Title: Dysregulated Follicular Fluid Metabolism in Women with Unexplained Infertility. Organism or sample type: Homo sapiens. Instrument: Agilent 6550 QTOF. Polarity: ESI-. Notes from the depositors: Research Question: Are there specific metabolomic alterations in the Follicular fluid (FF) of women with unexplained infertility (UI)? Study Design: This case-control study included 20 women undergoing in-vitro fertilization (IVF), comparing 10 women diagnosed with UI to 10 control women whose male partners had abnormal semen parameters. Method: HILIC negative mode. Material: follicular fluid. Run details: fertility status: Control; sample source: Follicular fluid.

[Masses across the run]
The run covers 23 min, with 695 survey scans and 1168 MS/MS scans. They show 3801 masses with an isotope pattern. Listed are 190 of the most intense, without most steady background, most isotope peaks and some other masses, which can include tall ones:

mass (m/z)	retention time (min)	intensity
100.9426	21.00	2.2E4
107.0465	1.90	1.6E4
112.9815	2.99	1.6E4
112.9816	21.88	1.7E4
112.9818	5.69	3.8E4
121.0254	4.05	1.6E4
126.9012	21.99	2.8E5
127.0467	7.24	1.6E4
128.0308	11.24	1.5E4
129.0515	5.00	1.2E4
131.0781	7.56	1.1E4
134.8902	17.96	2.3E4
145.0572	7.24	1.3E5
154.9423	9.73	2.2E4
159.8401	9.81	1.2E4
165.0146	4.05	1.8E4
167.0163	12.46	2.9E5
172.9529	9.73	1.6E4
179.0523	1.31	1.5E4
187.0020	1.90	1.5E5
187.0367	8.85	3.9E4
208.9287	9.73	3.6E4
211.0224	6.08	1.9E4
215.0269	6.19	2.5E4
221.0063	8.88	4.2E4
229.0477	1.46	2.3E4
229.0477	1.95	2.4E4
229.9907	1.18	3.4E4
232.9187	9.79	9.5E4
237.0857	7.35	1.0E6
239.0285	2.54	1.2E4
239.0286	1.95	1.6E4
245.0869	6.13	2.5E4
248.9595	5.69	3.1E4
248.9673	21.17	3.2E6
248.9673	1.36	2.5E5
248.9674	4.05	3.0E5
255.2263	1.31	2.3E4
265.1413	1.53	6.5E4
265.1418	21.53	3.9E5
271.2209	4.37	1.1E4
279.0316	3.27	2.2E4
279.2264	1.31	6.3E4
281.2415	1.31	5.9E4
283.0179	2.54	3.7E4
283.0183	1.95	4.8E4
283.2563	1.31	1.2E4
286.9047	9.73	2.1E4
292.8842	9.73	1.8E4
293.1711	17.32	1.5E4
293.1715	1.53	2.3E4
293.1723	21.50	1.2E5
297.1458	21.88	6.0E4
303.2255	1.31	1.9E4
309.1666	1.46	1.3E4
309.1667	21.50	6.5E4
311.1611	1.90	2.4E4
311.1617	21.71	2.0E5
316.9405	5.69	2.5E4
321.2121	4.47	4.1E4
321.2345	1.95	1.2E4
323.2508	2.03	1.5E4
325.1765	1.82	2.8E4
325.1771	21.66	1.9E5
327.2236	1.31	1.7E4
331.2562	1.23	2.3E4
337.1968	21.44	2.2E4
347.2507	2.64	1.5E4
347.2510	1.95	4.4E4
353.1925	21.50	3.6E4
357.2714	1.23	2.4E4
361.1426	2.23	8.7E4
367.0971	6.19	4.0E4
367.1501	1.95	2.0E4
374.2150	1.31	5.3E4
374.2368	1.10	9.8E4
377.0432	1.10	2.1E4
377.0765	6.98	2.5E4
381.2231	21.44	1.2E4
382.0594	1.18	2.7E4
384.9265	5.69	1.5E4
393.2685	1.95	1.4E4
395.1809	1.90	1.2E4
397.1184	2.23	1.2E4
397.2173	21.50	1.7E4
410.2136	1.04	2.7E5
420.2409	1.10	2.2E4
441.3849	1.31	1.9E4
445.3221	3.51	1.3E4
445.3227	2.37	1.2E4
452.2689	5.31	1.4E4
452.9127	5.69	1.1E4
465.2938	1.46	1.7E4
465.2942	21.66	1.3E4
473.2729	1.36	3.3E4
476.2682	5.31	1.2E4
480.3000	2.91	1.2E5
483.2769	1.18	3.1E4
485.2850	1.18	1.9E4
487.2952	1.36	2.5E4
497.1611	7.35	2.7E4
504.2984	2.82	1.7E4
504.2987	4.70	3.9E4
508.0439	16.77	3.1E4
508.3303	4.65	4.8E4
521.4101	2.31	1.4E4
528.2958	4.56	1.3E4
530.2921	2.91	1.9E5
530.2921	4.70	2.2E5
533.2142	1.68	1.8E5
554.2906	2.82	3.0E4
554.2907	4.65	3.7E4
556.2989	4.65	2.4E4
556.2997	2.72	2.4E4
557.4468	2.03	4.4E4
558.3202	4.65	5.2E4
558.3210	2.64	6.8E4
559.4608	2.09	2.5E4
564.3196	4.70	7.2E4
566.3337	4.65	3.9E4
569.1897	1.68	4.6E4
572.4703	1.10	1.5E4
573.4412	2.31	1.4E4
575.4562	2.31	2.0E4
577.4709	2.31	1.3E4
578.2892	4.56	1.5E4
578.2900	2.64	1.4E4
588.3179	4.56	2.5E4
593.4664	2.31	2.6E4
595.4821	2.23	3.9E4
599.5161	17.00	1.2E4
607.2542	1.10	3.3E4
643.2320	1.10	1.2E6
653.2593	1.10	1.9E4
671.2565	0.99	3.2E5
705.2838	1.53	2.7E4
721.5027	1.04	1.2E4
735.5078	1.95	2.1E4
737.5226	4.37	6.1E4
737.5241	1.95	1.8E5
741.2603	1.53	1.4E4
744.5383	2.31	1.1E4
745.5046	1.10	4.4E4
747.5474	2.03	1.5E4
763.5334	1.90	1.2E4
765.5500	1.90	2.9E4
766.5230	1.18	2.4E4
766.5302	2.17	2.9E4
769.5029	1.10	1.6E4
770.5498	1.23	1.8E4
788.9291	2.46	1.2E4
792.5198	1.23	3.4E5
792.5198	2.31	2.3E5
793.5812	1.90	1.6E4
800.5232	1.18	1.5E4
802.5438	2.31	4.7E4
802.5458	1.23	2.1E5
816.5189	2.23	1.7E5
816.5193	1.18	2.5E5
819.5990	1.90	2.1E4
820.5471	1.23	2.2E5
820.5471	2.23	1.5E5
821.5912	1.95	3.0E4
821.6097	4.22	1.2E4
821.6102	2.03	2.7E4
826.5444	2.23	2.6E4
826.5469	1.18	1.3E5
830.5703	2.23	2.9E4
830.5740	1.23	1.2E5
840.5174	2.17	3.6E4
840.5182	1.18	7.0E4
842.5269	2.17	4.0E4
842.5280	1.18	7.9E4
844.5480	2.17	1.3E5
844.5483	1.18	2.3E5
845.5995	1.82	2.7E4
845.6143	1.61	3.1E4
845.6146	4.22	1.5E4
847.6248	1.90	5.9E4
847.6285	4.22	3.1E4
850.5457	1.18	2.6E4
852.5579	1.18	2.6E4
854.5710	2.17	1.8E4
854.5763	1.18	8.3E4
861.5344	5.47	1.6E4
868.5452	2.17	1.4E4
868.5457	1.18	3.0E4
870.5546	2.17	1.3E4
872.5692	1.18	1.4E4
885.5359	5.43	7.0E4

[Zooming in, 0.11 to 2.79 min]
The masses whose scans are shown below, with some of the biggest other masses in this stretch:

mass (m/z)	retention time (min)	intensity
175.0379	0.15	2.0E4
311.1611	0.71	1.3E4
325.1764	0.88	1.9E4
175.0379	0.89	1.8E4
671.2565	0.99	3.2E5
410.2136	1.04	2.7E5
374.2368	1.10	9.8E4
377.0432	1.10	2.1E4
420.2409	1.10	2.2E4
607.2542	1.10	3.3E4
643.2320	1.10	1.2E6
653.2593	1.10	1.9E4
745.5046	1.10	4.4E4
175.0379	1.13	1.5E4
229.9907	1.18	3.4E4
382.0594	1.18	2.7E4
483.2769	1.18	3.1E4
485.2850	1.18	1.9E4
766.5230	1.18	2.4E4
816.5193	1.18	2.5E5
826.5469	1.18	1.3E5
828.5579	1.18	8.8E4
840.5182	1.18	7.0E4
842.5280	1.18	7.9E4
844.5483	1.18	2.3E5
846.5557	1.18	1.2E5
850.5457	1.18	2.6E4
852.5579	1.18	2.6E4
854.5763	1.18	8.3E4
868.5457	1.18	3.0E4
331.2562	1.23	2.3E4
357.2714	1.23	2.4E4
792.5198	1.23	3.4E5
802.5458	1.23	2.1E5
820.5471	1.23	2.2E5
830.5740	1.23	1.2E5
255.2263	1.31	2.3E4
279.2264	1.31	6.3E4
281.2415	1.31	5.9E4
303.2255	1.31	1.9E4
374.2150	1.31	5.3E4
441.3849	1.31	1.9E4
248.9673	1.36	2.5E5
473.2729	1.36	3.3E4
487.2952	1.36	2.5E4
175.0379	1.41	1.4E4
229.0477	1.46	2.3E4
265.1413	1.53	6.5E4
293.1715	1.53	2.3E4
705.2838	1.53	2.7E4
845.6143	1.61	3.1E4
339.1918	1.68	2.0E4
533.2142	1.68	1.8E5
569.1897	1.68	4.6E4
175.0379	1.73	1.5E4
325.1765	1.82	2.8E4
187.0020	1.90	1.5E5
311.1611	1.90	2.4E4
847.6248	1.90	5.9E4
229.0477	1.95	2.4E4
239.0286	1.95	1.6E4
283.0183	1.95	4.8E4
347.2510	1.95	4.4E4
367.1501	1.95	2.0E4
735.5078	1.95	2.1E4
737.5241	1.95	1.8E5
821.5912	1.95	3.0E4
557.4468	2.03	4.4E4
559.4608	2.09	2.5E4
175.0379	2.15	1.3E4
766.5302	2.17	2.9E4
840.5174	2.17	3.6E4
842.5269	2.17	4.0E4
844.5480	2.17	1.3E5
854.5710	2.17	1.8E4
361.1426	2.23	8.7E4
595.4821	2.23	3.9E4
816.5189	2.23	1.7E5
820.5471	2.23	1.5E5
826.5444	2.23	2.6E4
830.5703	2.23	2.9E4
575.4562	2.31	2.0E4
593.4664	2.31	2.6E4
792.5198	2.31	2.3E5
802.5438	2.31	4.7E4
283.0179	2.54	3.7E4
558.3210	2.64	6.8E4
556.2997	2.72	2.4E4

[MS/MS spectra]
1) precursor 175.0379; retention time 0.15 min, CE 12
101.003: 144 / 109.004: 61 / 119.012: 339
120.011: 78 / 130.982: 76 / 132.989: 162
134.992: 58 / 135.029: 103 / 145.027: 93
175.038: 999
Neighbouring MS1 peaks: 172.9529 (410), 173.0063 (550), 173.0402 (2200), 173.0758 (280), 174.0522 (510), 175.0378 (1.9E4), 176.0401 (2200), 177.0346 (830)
Composition C10H7O3-; not identified further. A better scan would help confirm this.

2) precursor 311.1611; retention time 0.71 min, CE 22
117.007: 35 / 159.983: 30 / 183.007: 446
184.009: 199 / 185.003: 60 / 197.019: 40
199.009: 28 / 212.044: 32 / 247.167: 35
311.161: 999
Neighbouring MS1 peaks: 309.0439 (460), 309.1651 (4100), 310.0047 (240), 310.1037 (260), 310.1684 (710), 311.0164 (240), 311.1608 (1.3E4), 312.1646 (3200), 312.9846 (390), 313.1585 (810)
Tentative composition C20H23O3-. A better scan would help confirm this.

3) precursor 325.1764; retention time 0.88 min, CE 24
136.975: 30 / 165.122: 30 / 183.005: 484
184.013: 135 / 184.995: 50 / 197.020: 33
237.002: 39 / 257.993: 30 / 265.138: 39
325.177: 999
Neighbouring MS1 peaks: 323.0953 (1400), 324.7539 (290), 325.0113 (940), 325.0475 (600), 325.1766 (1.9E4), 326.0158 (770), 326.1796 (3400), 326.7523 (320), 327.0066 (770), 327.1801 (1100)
Tentative composition C21H25O3-. A better scan would help confirm this.

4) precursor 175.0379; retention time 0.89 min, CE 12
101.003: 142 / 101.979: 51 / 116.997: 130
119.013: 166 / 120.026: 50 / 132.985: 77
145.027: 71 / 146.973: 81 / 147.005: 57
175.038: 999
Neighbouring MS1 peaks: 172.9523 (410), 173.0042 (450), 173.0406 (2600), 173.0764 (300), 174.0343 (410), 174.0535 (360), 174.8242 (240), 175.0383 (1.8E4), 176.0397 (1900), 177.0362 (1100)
Tentative composition C10H7O3-. A better scan would help confirm this.

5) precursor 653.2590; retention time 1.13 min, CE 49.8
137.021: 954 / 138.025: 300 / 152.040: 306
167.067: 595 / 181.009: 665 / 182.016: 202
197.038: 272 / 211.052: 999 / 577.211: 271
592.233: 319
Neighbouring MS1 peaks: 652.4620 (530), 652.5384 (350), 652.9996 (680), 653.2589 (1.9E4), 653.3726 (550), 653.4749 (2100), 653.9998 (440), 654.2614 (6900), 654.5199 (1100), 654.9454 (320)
Formula only (level 4): ion C36H40F3N2O4S-; adduct uncertain.
Peak assignments:
- 592.233 = C34H35F3N2O2S-•
- 577.211 = C33H32F3N2O2S- (C3H8O2 lost)
- 152.040 = C7H8N2S-•
- 137.021 = C5H4F3O-

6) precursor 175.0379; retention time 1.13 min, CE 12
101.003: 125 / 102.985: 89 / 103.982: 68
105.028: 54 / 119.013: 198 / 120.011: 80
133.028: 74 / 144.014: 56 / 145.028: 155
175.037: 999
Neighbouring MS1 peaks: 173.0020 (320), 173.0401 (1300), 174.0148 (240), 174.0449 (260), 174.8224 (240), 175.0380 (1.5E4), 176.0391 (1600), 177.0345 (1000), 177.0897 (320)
Precursor loses CH2O to 145.028, C2H2O to 133.028. No confident formula. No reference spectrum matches.

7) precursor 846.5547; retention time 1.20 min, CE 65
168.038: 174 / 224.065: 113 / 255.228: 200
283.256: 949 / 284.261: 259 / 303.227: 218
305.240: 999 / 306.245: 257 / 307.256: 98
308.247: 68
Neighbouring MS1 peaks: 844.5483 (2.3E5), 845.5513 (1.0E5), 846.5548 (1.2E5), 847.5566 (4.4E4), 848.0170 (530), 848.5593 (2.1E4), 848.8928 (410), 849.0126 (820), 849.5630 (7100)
Tentative composition C48H81NO9P-.

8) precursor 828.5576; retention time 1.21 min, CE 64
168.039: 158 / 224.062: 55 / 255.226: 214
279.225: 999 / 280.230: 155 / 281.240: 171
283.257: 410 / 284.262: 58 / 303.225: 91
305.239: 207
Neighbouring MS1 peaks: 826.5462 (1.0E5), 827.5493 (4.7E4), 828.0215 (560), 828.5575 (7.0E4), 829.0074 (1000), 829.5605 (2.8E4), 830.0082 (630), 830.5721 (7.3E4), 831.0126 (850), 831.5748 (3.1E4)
Tentative composition C45H81NO10P-. The selected precursor is its M+2 isotope peak.

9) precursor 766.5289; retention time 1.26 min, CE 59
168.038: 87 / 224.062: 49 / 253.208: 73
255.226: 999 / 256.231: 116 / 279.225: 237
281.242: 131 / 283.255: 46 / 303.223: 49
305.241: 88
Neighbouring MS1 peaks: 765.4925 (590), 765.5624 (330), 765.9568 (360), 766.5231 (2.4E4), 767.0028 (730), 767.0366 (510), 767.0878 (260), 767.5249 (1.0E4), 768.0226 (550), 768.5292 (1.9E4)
Composition C43H77NO8P-; not identified further.

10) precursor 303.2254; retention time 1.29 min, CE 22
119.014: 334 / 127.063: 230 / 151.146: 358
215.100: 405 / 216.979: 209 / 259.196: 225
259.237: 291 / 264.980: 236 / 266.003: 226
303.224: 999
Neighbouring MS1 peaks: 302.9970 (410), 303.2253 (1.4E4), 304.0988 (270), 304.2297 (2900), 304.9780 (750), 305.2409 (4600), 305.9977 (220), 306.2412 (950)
Precursor loses CO2 to 259.237. No confident formula. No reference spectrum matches.

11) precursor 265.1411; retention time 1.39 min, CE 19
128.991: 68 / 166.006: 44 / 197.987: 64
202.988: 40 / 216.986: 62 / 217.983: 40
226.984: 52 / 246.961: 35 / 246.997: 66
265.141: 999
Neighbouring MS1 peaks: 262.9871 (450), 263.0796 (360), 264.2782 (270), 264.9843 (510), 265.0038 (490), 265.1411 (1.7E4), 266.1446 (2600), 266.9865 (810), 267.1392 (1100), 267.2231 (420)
Tentative composition C15H21O4-. A better scan would help confirm this.

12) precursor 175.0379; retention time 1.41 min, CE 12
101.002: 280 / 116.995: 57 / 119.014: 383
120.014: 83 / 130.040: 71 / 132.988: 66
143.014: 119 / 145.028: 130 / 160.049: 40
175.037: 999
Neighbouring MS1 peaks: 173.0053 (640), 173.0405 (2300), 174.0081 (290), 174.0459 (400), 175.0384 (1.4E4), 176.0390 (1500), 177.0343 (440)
Reads as calcium adduct ion (CaC5H10N3Na-).

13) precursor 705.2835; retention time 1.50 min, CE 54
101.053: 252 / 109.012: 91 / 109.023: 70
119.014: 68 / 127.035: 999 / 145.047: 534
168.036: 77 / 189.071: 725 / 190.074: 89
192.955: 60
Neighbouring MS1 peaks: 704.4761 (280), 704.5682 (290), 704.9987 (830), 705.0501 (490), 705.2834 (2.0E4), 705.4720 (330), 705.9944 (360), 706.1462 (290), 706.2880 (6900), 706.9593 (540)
Level 4: C36H43FN6O6S | [M-H]-.
Peak assignments:
- 192.955 = C3HN2O6S-
- 189.071 = C12H10FO-
- 119.014 = C4H4FO3-
- 109.023 = C2H6FN2S-
- 109.012 = C3H6FOS-

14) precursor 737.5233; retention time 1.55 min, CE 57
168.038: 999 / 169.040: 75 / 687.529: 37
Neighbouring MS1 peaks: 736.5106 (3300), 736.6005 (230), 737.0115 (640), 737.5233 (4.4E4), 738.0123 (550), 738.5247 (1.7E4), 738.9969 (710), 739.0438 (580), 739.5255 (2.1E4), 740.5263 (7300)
Tentative composition C39H77ClN2O6P-. The selected precursor is its M+2 isotope peak.

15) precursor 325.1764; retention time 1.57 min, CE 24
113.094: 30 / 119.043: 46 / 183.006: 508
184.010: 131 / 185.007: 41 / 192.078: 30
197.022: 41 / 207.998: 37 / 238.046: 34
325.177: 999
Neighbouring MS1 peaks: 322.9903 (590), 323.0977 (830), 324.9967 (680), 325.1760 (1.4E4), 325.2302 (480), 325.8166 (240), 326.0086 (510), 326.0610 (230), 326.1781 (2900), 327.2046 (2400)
Tentative composition C21H25O3-. A better scan would help confirm this.

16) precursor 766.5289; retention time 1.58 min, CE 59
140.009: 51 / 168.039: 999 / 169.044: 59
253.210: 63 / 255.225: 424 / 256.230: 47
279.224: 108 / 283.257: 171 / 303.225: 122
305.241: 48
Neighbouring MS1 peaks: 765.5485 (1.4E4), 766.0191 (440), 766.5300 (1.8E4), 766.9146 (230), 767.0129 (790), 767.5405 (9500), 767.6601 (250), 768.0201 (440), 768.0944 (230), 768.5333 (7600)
Composition C43H77NO8P-; not identified further. Some main peaks are unassigned, so the spectrum may be mixed.

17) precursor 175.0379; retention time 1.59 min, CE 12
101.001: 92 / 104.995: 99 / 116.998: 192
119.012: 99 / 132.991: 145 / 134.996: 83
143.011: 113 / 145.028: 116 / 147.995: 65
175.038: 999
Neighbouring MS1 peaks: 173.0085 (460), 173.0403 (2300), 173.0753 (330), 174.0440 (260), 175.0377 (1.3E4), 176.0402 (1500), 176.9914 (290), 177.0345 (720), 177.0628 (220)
Precursor loses CH2O to 145.028, CH4O to 143.011, C3H6 to 132.991. No confident formula. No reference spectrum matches.

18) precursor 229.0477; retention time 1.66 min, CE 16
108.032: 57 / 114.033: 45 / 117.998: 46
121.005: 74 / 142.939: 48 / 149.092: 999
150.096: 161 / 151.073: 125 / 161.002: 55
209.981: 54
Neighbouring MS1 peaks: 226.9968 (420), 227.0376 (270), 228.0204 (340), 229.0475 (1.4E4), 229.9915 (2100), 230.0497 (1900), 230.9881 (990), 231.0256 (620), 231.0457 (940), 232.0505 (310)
Precursor loses SO3 to 149.092. Low-mass fragments fit 149.092 C5H13N2O3-. No confident formula. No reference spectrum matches.

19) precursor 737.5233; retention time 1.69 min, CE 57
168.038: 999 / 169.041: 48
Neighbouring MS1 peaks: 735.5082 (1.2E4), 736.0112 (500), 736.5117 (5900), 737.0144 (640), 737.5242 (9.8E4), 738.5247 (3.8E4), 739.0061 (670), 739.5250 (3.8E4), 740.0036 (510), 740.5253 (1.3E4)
Tentative composition C39H77ClN2O6P-. The selected precursor is its M+2 isotope peak.

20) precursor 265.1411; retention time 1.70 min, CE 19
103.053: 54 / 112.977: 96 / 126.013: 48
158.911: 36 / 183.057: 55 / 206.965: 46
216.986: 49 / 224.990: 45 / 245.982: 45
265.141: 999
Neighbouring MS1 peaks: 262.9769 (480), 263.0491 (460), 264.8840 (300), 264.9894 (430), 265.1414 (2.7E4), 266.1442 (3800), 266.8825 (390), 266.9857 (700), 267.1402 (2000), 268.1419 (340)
Tentative composition C15H21O4-. A better scan would help confirm this.

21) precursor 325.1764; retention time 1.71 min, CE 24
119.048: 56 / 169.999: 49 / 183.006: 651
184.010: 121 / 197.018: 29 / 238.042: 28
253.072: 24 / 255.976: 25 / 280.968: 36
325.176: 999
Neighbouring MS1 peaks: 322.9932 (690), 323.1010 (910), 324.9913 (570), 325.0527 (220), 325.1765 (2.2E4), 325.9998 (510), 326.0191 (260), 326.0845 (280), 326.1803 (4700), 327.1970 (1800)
Reads as iron adduct ion (FeC12H33N2O4-).

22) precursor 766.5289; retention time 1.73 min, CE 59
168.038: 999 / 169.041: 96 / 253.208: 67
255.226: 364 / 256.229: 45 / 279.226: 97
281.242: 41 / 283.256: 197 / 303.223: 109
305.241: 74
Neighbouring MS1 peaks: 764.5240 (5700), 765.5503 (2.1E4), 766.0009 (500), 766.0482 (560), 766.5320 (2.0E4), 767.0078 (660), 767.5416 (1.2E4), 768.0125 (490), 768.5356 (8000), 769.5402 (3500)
Composition C43H77NO8P-; not identified further. Some main peaks are unassigned, so the spectrum may be mixed.

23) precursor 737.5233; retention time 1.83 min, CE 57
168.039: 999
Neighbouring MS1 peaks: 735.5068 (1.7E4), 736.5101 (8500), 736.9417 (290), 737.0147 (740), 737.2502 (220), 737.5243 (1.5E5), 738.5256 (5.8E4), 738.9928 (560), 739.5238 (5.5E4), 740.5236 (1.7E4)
Tentative composition C39H77ClN2O6P-. The selected precursor is its M+2 isotope peak.

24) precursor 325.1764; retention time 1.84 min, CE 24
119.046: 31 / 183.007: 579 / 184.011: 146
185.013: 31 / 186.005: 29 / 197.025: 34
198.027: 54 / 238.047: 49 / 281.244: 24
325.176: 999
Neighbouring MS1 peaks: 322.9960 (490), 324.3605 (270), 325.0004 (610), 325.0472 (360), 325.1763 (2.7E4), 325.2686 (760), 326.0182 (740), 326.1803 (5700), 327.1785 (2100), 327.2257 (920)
Reads as iron adduct ion (FeC12H33N2O4-).

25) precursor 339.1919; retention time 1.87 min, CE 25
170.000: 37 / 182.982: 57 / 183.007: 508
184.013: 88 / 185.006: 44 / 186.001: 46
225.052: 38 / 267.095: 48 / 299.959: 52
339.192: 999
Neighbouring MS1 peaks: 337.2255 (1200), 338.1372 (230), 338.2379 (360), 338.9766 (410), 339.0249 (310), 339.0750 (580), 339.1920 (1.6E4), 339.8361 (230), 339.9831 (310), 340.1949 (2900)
Tentative composition C22H27O3-. A better scan would help confirm this.

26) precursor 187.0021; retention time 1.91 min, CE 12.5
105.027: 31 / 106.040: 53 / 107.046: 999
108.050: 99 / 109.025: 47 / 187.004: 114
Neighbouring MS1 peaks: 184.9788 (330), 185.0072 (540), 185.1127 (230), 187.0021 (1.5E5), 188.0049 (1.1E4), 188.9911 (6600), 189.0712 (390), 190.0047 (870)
Precursor loses SO3 to 107.046. Low-mass fragments fit 106.040 C5H4N3-. No confident formula. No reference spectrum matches.

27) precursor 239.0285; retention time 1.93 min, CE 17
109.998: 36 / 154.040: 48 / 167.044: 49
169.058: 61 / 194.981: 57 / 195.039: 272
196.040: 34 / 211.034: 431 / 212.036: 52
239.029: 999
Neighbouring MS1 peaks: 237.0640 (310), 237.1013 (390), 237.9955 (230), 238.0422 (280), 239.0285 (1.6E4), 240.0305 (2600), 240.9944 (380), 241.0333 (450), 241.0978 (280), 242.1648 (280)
Precursor loses CO to 211.034, CO2 to 195.039. Ranked ion formulas (unconfirmed): C9H7N2O6-, score 0.45. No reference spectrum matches.

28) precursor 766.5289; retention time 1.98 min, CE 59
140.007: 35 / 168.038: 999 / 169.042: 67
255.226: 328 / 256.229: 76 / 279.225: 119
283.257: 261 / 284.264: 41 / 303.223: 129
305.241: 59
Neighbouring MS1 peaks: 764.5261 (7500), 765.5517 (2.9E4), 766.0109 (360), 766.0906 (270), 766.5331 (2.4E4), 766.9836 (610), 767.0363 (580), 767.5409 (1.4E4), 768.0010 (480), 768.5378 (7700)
Tentative composition C43H77NO8P-. This spectrum alone may not be enough to confirm it. Some main peaks are unassigned, so the spectrum may be mixed.

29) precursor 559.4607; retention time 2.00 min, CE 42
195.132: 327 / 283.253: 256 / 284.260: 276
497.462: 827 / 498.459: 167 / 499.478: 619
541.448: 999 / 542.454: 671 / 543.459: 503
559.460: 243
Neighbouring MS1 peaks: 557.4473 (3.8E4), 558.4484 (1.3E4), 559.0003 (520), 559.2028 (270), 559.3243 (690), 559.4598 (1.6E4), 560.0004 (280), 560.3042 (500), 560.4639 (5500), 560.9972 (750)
Precursor loses H2O to 541.448. No confident formula. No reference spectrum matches.

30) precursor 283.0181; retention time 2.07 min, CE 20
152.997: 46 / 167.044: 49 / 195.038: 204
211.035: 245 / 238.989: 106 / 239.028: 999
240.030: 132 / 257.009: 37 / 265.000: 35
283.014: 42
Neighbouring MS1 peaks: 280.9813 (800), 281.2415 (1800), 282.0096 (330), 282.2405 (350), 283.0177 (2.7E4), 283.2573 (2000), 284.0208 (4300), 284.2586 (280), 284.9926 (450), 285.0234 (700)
Precursor loses CO2 to 239.028. Ranked ion formulas (unconfirmed): C10H7N2O8-, score 0.55. If right, neutral C10H8N2O8, [M-H]-. Under C10H7N2O8-: fragment formulas: 239.028 C9H7N2O6-, 211.035 C8H7N2O5-, 167.044 C7H7N2O3-. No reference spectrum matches.

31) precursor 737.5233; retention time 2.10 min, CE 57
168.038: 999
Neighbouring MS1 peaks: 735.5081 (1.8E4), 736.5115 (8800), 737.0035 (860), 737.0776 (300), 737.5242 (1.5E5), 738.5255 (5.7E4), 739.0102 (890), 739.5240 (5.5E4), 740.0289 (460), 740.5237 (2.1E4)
Tentative composition C39H77ClN2O6P-. The selected precursor is its M+2 isotope peak.

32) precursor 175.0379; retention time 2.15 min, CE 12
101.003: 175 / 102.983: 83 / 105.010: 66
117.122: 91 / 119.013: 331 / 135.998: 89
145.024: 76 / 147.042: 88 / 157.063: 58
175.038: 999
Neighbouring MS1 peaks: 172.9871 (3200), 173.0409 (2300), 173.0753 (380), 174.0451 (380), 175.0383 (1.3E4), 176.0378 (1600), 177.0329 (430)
Tentative composition C10H7O3-. A better scan would help confirm this.

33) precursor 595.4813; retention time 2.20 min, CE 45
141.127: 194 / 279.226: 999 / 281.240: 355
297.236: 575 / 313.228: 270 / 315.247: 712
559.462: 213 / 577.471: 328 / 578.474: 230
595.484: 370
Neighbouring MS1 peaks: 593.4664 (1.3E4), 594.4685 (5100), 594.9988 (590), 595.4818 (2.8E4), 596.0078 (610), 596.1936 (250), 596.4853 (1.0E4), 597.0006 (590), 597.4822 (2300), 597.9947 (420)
The ion at 297.236 would be the monomer if this is a proton-bound dimer. Precursor loses H2O to 577.471, 2 H2O to 559.462. No confident formula. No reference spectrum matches.

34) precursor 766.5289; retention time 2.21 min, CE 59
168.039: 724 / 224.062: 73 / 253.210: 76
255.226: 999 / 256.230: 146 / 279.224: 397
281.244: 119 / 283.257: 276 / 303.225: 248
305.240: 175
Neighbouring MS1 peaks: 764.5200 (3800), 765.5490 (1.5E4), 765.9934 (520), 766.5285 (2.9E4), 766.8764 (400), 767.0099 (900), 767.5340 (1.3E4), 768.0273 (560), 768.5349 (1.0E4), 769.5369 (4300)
Composition C43H77NO8P-; not identified further.

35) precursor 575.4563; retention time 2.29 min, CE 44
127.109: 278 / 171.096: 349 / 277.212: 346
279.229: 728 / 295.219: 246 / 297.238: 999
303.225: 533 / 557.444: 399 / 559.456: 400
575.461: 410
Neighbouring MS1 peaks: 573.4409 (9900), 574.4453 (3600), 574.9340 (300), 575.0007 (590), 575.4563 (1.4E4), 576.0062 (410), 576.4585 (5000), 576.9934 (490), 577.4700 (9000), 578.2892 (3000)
Precursor loses H2O to 557.444. No confident formula. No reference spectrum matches.

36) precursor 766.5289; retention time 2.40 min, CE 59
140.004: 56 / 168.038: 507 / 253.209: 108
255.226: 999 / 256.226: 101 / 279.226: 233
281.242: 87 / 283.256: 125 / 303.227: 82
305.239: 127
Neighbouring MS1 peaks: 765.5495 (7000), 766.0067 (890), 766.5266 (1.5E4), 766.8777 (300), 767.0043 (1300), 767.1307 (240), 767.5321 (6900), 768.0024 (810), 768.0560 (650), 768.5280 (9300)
Composition C43H77NO8P-; not identified further.

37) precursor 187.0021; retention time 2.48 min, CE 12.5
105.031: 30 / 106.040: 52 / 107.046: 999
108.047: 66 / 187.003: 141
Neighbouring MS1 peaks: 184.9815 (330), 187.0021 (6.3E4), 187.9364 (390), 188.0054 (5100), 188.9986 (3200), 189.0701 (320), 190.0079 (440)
Precursor loses SO3 to 107.046. Low-mass fragments fit 106.040 C5H4N3-. No confident formula. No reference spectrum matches.

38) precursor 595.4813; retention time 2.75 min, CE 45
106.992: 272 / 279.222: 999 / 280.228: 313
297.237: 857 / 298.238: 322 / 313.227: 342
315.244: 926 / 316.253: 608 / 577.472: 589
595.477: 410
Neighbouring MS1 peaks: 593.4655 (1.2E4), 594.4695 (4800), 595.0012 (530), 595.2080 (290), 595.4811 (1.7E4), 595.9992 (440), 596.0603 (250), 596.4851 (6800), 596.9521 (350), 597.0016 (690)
The ion at 297.237 would be the monomer if this is a proton-bound dimer. Precursor loses H2O to 577.472. No confident formula. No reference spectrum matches.

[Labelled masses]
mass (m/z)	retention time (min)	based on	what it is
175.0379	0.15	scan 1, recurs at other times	probably C10H7O3- (perhaps background, or a peak's tail)
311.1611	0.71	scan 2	tentatively C20H23O3-
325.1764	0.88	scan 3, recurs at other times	tentatively C21H25O3- (perhaps background, or a peak's tail)
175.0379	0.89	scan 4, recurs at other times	tentatively C10H7O3- (perhaps background, or a peak's tail)
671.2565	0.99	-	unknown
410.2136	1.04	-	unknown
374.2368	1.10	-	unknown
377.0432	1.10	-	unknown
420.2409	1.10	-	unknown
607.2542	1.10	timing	probably [M-H]- of the molecule that gives 653.2593 (C35H39F3N2O2S)
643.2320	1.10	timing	probably [M+Cl]- of the molecule that gives 653.2593 (C35H39F3N2O2S)
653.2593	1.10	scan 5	C36H40F3N2O4S-, which with 607.2542 and 643.2320 fits [M+HCOO]- of C35H39F3N2O2S
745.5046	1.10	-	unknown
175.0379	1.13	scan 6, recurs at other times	unknown (perhaps background, or a peak's tail)
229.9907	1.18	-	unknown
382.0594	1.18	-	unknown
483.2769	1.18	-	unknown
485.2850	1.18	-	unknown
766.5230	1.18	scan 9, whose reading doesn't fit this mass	unknown
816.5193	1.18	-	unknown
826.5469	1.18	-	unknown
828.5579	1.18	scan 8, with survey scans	probably an isotope peak of 826.5469
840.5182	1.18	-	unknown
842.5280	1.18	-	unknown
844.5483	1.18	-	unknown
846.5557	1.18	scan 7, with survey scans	probably an isotope peak of 844.5483, and not the ion that its scan alone suggests
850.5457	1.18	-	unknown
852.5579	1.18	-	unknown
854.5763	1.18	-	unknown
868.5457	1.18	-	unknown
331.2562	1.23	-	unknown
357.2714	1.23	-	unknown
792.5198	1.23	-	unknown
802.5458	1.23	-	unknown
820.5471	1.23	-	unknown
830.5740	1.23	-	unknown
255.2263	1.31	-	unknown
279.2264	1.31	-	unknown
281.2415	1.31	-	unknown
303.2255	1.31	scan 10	unknown
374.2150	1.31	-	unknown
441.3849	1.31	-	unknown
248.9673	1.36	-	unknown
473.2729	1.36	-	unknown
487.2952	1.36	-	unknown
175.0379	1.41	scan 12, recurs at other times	probably a calcium adduct ion (perhaps background, or a peak's tail)
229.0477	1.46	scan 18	unknown
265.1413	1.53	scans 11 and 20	tentatively C15H21O4-
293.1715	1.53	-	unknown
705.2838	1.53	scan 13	probably C36H43FN6O6S [M-H]-
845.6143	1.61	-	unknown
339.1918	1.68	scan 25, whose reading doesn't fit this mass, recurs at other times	unknown (perhaps background, or a peak's tail)
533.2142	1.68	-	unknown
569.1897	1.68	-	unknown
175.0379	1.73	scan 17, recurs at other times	unknown (perhaps background, or a peak's tail)
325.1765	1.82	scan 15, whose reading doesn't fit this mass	unknown
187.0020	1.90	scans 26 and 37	unknown
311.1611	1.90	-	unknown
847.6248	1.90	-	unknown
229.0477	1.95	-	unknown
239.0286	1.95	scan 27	unknown
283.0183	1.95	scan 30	unknown
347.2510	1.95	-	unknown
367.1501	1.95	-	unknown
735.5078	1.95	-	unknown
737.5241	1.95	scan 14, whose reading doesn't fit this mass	unknown
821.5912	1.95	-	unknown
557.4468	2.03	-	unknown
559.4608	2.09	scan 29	unknown
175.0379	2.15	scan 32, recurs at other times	tentatively C10H7O3- (perhaps background, or a peak's tail)
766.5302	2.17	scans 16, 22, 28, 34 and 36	probably C43H77NO8P- (the spectrum may be mixed)
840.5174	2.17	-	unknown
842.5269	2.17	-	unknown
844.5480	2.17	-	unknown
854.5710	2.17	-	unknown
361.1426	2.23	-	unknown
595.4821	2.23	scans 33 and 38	unknown
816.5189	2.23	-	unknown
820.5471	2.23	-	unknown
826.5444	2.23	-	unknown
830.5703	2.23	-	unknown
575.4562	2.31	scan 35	unknown
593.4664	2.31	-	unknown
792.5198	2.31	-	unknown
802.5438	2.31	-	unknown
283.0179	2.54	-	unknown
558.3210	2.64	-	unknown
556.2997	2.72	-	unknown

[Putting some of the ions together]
- At 1.10 min, 3 masses probably come from one molecule, C35H39F3N2O2S: 653.2593 [M+HCOO]-, 607.2542 [M-H]- and 643.2320 [M+Cl]-.